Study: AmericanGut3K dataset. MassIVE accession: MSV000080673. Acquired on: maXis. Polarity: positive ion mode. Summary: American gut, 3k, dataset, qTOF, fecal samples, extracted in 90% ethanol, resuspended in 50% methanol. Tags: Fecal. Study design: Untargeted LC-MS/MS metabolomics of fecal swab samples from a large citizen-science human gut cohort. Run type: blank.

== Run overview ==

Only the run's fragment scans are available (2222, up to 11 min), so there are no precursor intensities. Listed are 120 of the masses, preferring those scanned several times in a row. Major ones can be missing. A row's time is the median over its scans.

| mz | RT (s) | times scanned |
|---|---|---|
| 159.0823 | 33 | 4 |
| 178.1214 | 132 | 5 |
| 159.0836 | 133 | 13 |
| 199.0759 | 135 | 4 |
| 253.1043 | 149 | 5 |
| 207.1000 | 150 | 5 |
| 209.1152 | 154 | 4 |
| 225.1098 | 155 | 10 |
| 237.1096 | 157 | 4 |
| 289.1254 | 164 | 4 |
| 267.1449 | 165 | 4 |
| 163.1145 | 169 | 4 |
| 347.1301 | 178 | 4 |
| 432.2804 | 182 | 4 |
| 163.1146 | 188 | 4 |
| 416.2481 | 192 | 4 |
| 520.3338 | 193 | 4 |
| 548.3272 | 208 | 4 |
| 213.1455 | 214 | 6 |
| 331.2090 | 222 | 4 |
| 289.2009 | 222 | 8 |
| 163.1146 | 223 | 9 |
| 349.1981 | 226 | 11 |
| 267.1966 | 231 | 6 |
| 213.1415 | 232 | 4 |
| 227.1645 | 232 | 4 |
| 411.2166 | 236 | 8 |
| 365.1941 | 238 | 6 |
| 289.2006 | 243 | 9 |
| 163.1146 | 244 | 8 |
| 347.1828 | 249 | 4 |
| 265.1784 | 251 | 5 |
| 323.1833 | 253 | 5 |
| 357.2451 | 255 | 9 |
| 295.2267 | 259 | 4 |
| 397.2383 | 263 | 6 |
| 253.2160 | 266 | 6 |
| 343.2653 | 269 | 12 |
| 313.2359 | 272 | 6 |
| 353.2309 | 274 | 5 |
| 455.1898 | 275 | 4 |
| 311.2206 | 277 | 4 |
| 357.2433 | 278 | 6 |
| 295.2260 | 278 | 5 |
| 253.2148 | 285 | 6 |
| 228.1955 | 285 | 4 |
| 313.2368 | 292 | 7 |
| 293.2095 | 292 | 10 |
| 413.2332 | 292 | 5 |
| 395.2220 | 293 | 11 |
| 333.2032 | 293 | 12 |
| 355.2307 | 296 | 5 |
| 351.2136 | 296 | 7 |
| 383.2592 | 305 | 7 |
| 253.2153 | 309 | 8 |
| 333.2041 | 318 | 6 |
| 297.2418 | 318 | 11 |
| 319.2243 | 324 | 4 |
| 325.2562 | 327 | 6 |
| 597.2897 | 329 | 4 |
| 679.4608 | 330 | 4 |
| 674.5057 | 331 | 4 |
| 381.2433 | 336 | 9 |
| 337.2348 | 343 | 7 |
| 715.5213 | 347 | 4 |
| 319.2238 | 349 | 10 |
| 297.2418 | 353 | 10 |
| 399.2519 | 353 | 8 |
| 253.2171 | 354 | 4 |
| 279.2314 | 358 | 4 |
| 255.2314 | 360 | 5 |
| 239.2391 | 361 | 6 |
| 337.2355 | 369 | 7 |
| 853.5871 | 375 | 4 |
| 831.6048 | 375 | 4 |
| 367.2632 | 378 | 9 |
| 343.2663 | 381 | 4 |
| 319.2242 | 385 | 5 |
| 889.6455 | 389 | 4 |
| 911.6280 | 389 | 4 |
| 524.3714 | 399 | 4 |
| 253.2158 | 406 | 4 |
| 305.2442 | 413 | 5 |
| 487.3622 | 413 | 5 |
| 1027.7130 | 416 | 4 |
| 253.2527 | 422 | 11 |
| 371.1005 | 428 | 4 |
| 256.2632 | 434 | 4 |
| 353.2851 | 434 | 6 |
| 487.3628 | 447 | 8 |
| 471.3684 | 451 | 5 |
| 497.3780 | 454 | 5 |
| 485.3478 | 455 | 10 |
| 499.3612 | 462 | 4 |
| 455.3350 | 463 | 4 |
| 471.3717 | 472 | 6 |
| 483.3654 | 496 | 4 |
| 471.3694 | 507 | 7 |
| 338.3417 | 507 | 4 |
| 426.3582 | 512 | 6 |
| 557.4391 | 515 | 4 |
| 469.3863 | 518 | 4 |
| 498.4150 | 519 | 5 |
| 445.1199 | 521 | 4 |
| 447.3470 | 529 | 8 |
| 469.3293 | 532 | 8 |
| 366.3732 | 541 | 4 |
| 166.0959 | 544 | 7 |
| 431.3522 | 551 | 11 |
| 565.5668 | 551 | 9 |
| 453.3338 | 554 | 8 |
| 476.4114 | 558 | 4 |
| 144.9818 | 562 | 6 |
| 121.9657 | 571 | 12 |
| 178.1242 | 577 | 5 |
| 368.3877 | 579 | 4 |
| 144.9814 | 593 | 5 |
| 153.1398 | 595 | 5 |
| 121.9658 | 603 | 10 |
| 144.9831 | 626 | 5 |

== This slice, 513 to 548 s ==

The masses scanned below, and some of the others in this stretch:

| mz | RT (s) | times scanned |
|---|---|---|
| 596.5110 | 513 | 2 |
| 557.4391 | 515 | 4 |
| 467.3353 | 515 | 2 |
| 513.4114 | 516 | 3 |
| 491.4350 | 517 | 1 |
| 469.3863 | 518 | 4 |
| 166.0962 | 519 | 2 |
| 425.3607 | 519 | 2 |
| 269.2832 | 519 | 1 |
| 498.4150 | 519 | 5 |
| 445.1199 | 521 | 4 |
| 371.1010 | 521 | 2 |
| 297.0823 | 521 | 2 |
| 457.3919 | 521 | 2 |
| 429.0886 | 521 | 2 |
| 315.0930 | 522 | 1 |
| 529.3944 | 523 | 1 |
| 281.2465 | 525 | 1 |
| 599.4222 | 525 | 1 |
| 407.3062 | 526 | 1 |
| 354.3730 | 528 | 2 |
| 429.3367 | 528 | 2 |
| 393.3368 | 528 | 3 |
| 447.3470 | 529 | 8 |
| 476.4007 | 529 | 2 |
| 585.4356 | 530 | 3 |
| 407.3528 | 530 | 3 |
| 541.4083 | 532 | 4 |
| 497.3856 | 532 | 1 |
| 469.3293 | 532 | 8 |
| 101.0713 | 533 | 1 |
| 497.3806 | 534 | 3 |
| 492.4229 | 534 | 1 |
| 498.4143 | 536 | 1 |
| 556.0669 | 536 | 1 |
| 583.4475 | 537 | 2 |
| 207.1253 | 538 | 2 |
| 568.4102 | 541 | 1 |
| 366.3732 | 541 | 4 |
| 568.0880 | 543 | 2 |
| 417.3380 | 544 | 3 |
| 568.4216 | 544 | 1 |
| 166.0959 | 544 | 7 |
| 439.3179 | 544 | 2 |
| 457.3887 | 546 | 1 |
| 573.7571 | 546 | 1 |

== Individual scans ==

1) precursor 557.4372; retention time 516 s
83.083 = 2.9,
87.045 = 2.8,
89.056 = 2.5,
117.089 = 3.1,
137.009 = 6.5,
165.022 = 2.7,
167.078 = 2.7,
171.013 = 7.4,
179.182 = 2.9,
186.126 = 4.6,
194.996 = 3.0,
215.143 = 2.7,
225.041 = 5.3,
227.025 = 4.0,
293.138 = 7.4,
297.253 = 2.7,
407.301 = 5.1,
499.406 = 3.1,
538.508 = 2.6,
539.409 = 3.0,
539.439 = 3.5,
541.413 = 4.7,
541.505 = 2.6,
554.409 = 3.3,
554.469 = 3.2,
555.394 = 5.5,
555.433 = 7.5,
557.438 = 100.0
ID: Best ion formula, uncertain: C30H62NaO7+. This ion alone may not settle the call.

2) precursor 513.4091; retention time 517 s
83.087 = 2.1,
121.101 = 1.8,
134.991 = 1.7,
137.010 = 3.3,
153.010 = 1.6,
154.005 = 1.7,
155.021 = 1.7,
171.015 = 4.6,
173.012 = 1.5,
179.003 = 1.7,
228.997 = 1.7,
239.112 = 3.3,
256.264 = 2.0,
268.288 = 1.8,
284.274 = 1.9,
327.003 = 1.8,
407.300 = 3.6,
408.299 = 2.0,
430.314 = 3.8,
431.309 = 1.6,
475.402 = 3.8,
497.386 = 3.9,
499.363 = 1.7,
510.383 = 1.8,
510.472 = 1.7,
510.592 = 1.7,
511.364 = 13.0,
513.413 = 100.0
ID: Fragments with one fitting formula: 121.101 C9H13+.

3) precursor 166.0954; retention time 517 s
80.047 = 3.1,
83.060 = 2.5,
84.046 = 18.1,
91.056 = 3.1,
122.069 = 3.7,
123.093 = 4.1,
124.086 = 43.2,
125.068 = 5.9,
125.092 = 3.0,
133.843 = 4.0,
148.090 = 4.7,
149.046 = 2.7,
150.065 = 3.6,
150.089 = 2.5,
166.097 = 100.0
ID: Losses from the precursor: C2H2O to 124.086. Fragments with one fitting formula: 83.060 C4H7N2+.

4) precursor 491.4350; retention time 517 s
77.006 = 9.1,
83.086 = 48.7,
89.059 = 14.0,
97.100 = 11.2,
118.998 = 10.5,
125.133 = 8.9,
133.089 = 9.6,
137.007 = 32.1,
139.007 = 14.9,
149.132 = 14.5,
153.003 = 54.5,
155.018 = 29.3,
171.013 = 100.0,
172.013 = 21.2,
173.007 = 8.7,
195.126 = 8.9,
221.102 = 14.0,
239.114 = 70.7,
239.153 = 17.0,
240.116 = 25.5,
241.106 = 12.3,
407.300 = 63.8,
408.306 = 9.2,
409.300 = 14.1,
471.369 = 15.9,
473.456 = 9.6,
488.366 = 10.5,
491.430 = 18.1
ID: Fragments with one fitting formula: 149.132 C11H17+, 125.133 C9H17+, 89.059 C4H9O2+, 83.086 C6H11+.

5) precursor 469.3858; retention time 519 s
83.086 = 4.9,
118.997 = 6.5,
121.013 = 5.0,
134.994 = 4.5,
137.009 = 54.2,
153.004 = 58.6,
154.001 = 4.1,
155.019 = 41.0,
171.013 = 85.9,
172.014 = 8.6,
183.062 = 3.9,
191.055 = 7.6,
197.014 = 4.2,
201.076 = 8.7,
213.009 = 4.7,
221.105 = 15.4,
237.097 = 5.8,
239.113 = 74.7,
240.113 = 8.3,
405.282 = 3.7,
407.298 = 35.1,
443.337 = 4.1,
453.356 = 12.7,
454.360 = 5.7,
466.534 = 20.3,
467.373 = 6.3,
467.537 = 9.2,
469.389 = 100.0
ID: Best ion formula, uncertain: C26H54NaO5+. This ion alone may not settle the call. Much of the strong signal is not assigned to this ion.

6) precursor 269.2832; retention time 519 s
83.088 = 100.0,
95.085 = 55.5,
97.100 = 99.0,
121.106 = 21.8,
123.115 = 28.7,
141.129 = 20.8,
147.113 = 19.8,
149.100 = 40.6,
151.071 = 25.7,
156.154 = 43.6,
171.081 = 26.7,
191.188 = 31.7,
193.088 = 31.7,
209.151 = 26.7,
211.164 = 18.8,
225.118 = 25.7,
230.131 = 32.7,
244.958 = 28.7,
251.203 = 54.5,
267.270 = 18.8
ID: Best ion formula, uncertain: C18H37O+. Much of the strong signal is not assigned to this ion.

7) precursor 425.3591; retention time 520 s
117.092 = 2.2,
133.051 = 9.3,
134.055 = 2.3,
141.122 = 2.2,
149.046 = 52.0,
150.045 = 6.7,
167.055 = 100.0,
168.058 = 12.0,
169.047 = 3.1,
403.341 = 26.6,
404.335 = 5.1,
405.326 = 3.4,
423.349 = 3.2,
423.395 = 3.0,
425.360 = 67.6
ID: Reads as siloxane background ion. Confidence 0.95.

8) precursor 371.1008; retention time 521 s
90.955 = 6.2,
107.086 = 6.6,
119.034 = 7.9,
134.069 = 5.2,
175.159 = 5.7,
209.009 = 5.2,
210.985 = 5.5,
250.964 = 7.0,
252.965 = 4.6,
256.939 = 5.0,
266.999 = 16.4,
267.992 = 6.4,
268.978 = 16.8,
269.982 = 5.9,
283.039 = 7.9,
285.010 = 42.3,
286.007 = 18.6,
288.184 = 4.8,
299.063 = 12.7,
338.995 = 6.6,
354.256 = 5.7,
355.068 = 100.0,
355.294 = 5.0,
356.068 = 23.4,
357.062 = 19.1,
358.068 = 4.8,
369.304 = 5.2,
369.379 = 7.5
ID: Reads as siloxane background ion. Confidence 0.95.

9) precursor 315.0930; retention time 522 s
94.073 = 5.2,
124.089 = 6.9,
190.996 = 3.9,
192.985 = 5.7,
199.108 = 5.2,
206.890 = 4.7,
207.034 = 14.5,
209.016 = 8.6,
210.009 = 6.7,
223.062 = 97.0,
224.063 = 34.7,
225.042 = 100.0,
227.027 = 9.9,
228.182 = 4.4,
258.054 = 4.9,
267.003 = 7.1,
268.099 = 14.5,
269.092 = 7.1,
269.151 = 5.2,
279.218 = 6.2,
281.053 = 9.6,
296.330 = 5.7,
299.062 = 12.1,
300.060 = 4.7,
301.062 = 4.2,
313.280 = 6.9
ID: Reads as siloxane background ion. Confidence 0.95.

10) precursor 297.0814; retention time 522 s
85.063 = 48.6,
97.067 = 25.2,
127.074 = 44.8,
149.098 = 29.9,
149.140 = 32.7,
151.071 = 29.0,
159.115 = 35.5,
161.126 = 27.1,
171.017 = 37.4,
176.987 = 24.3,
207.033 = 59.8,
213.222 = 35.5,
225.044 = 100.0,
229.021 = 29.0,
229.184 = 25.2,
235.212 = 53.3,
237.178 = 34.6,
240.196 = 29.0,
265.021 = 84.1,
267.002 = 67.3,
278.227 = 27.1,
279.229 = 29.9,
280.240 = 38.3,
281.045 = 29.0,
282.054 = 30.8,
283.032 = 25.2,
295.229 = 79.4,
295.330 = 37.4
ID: No annotation.

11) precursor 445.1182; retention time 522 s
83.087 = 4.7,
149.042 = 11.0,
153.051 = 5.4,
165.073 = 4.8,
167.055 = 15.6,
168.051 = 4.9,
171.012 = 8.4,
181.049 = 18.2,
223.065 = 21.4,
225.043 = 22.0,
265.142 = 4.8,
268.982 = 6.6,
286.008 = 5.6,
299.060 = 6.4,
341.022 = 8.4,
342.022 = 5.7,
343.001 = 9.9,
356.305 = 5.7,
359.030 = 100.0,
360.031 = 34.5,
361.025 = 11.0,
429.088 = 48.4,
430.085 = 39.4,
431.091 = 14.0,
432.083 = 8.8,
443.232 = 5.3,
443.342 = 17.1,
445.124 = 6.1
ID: Reads as siloxane background ion. Confidence 0.95.

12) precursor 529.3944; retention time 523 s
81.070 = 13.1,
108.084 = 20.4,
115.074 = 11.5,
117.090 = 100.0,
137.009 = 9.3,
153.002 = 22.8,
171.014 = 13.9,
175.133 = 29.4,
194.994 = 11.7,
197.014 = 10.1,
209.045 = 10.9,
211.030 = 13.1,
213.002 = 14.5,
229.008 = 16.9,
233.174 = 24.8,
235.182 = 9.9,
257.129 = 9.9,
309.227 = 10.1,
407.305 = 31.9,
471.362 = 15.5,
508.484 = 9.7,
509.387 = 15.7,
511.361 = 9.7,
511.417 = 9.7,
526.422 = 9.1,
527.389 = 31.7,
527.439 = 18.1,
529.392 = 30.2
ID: Losses from the precursor: HF to 509.387. Fragments with one fitting formula: 81.070 C6H9+.

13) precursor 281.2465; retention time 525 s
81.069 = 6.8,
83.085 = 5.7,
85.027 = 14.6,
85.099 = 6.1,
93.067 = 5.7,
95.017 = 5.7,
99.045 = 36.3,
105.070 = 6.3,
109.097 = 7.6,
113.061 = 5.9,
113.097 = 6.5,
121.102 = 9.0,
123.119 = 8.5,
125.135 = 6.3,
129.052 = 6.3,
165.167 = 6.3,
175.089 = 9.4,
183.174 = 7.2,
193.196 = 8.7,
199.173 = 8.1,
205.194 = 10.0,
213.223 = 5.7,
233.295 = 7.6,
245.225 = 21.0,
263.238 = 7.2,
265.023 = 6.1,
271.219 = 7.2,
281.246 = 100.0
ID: Losses from the precursor: 2 H2O to 245.225. Composition C18H33O2+; not identified further.

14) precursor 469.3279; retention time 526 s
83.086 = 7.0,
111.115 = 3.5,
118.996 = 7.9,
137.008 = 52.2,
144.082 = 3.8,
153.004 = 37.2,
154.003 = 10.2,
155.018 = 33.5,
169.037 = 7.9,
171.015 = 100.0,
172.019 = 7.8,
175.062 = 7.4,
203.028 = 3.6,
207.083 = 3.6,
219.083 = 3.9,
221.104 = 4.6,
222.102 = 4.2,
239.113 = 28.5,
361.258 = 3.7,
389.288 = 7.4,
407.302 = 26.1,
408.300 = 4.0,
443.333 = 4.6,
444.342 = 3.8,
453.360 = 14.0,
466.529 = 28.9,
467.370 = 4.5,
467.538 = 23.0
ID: Composition C28H46NaO4+; not identified further. This ion alone may not settle the call. Much of the strong signal is not assigned to this ion.

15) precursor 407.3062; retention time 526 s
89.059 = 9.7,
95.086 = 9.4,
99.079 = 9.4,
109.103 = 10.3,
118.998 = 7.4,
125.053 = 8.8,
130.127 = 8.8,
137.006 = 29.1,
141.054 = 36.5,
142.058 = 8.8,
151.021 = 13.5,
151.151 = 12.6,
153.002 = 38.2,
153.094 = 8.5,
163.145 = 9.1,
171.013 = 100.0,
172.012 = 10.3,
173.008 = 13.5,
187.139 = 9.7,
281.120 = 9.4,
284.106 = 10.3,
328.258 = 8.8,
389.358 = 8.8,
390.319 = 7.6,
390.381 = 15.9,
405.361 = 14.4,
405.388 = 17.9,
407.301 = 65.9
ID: Fragments with one fitting formula: 95.086 C7H11+, 89.059 C4H9O2+.

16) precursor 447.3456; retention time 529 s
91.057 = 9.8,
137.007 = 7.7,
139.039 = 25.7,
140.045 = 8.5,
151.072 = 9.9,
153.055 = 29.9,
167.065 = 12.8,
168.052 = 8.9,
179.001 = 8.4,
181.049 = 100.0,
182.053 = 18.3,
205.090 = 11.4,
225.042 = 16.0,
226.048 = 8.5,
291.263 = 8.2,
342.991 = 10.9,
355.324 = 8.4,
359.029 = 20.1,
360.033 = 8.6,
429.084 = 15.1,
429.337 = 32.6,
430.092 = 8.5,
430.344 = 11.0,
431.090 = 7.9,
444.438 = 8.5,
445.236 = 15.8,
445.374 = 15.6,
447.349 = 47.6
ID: Composition C28H47O4+; not identified further. Confidence 0.90.
Structure candidates for C28H46O4 [M+H]+, most likely first: Cc1c(O)cc2c(c1C(=O)O)OC(C)(CCCC(C)CCCC(C)CCCC(C)C)CC2: 16%; CC(=O)c1c(O)cc2c(c1O)CCC(C)(CCCC(C)CCCC(C)CCCC(C)C)O2: 5%; CC(=O)c1c(O)cc(O)c2c1OC(C)(CCCC(C)CCCC(C)CCCC(C)C)CC2: 4%; not listed: 75%

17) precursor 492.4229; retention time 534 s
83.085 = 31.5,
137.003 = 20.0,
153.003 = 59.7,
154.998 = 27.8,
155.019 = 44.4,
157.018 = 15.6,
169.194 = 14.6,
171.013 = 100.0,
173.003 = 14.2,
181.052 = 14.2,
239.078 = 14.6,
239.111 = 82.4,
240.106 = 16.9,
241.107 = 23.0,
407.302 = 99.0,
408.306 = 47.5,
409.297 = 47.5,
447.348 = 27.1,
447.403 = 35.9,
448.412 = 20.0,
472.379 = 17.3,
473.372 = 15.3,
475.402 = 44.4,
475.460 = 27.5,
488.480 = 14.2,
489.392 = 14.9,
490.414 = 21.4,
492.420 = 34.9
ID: Losses from the precursor: CH3NO to 447.403. Fragments with one fitting formula: 169.194 C12H25+, 83.085 C6H11+.

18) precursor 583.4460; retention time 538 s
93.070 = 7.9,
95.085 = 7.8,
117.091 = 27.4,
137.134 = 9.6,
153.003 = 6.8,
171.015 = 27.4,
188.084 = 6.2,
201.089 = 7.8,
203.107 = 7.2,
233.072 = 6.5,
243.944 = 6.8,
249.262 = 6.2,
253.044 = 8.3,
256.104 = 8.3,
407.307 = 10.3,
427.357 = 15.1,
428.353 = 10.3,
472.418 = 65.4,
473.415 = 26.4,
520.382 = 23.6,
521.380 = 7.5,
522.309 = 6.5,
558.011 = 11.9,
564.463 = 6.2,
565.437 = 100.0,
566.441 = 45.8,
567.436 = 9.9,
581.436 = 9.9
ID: Losses from the precursor: H2O to 565.437. Best ion formula, uncertain: C36H59N2O4+. Confidence 0.57.

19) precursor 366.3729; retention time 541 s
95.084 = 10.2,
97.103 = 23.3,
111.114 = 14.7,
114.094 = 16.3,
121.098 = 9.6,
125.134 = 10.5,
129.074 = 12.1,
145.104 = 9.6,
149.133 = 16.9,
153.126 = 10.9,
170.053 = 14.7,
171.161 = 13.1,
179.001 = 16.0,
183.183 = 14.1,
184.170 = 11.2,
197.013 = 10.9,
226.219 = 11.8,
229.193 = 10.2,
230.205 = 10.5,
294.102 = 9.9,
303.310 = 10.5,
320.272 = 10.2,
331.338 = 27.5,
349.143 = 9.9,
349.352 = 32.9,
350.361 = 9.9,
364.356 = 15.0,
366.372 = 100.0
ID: Best ion formula, uncertain: C24H48NO+.

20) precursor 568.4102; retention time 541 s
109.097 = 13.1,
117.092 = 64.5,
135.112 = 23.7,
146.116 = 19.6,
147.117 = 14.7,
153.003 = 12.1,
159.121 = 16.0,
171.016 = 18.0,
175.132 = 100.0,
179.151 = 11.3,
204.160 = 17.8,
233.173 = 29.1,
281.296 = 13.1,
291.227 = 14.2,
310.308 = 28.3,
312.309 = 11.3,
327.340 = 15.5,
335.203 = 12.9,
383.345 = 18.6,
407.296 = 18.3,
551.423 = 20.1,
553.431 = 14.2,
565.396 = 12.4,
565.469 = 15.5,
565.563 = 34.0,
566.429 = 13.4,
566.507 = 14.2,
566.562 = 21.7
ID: Fragments with one fitting formula: 147.117 C11H15+, 135.112 C5H15N2O2+, 117.092 C6H13O2+.

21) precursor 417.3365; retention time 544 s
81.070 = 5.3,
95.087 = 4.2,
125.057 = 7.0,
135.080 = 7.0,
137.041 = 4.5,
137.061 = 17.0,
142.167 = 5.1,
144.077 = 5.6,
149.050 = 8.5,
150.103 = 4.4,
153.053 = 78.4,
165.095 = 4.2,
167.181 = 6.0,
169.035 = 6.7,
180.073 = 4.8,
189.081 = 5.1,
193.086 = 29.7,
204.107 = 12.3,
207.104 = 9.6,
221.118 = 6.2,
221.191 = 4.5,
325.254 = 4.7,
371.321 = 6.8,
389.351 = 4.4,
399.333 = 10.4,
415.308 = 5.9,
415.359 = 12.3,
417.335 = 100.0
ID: Composition C27H45O3+; not identified further. Confidence 0.98.
Structure candidates for C27H44O3 [M+H]+, most likely first: Calcitriol, C=C1C(=CC=C2CCCC3(C)C2CCC3C(C)CCCC(C)(C)O)CC(O)CC1O: 23%; Secalciferol, C=C1CCC(O)CC1=CC=C1CCCC2(C)C1CCC2C(C)CCC(O)C(C)(C)O: 9%; not listed: 68%

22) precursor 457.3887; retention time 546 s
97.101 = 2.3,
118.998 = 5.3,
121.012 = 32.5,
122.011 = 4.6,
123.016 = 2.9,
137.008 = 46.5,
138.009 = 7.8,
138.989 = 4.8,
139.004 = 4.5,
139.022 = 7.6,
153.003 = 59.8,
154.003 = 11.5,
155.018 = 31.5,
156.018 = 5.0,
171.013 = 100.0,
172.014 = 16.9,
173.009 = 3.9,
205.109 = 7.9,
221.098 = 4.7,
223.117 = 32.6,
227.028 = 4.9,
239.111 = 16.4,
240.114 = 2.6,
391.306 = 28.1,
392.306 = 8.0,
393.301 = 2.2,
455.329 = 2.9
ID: Best ion formula, uncertain: C27H53O5+. A better scan would help confirm this. Much of the strong signal is not assigned to this ion.

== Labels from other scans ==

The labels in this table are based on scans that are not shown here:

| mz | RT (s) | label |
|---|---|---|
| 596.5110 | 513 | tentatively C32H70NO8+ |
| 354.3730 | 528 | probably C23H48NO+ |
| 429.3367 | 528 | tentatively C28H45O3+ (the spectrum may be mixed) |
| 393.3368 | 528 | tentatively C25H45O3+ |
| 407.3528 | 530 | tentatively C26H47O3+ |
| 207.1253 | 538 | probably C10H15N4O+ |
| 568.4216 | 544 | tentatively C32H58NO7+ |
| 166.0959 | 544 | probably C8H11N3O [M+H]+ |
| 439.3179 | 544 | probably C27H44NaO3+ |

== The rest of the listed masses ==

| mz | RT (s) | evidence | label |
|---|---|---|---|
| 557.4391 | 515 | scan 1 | tentatively C30H62NaO7+ |
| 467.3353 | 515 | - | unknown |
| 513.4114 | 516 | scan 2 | unknown |
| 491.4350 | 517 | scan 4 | unknown |
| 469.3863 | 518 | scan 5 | tentatively C26H54NaO5+ (the spectrum may be mixed) |
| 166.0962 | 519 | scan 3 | unknown |
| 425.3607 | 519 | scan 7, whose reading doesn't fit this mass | unknown |
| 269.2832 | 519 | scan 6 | tentatively C18H37O+ (the spectrum may be mixed) |
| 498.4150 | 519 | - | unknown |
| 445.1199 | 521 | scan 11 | probably a siloxane background ion |
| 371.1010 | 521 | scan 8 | probably a siloxane background ion |
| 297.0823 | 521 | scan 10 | unknown |
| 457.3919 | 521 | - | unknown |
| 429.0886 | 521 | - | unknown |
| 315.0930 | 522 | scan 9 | probably a siloxane background ion |
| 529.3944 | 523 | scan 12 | unknown |
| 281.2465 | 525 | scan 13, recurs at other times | probably C18H33O2+ (perhaps background, or a peak's tail) |
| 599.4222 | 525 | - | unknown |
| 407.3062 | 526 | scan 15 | unknown |
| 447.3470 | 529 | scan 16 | C28H47O4+ |
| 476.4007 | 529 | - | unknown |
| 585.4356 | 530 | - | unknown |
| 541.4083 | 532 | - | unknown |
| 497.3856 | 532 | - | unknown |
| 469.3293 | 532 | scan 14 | probably C28H46NaO4+ (the spectrum may be mixed) |
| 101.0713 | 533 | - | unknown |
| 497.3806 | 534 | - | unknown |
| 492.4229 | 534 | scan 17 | unknown |
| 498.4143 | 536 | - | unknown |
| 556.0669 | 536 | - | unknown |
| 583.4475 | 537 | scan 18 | tentatively C36H59N2O4+ |
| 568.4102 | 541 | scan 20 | unknown |
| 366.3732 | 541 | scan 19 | tentatively C24H48NO+ |
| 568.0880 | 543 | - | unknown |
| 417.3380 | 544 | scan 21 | C27H45O3+ |
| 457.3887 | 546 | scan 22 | tentatively C27H53O5+ (the spectrum may be mixed) |
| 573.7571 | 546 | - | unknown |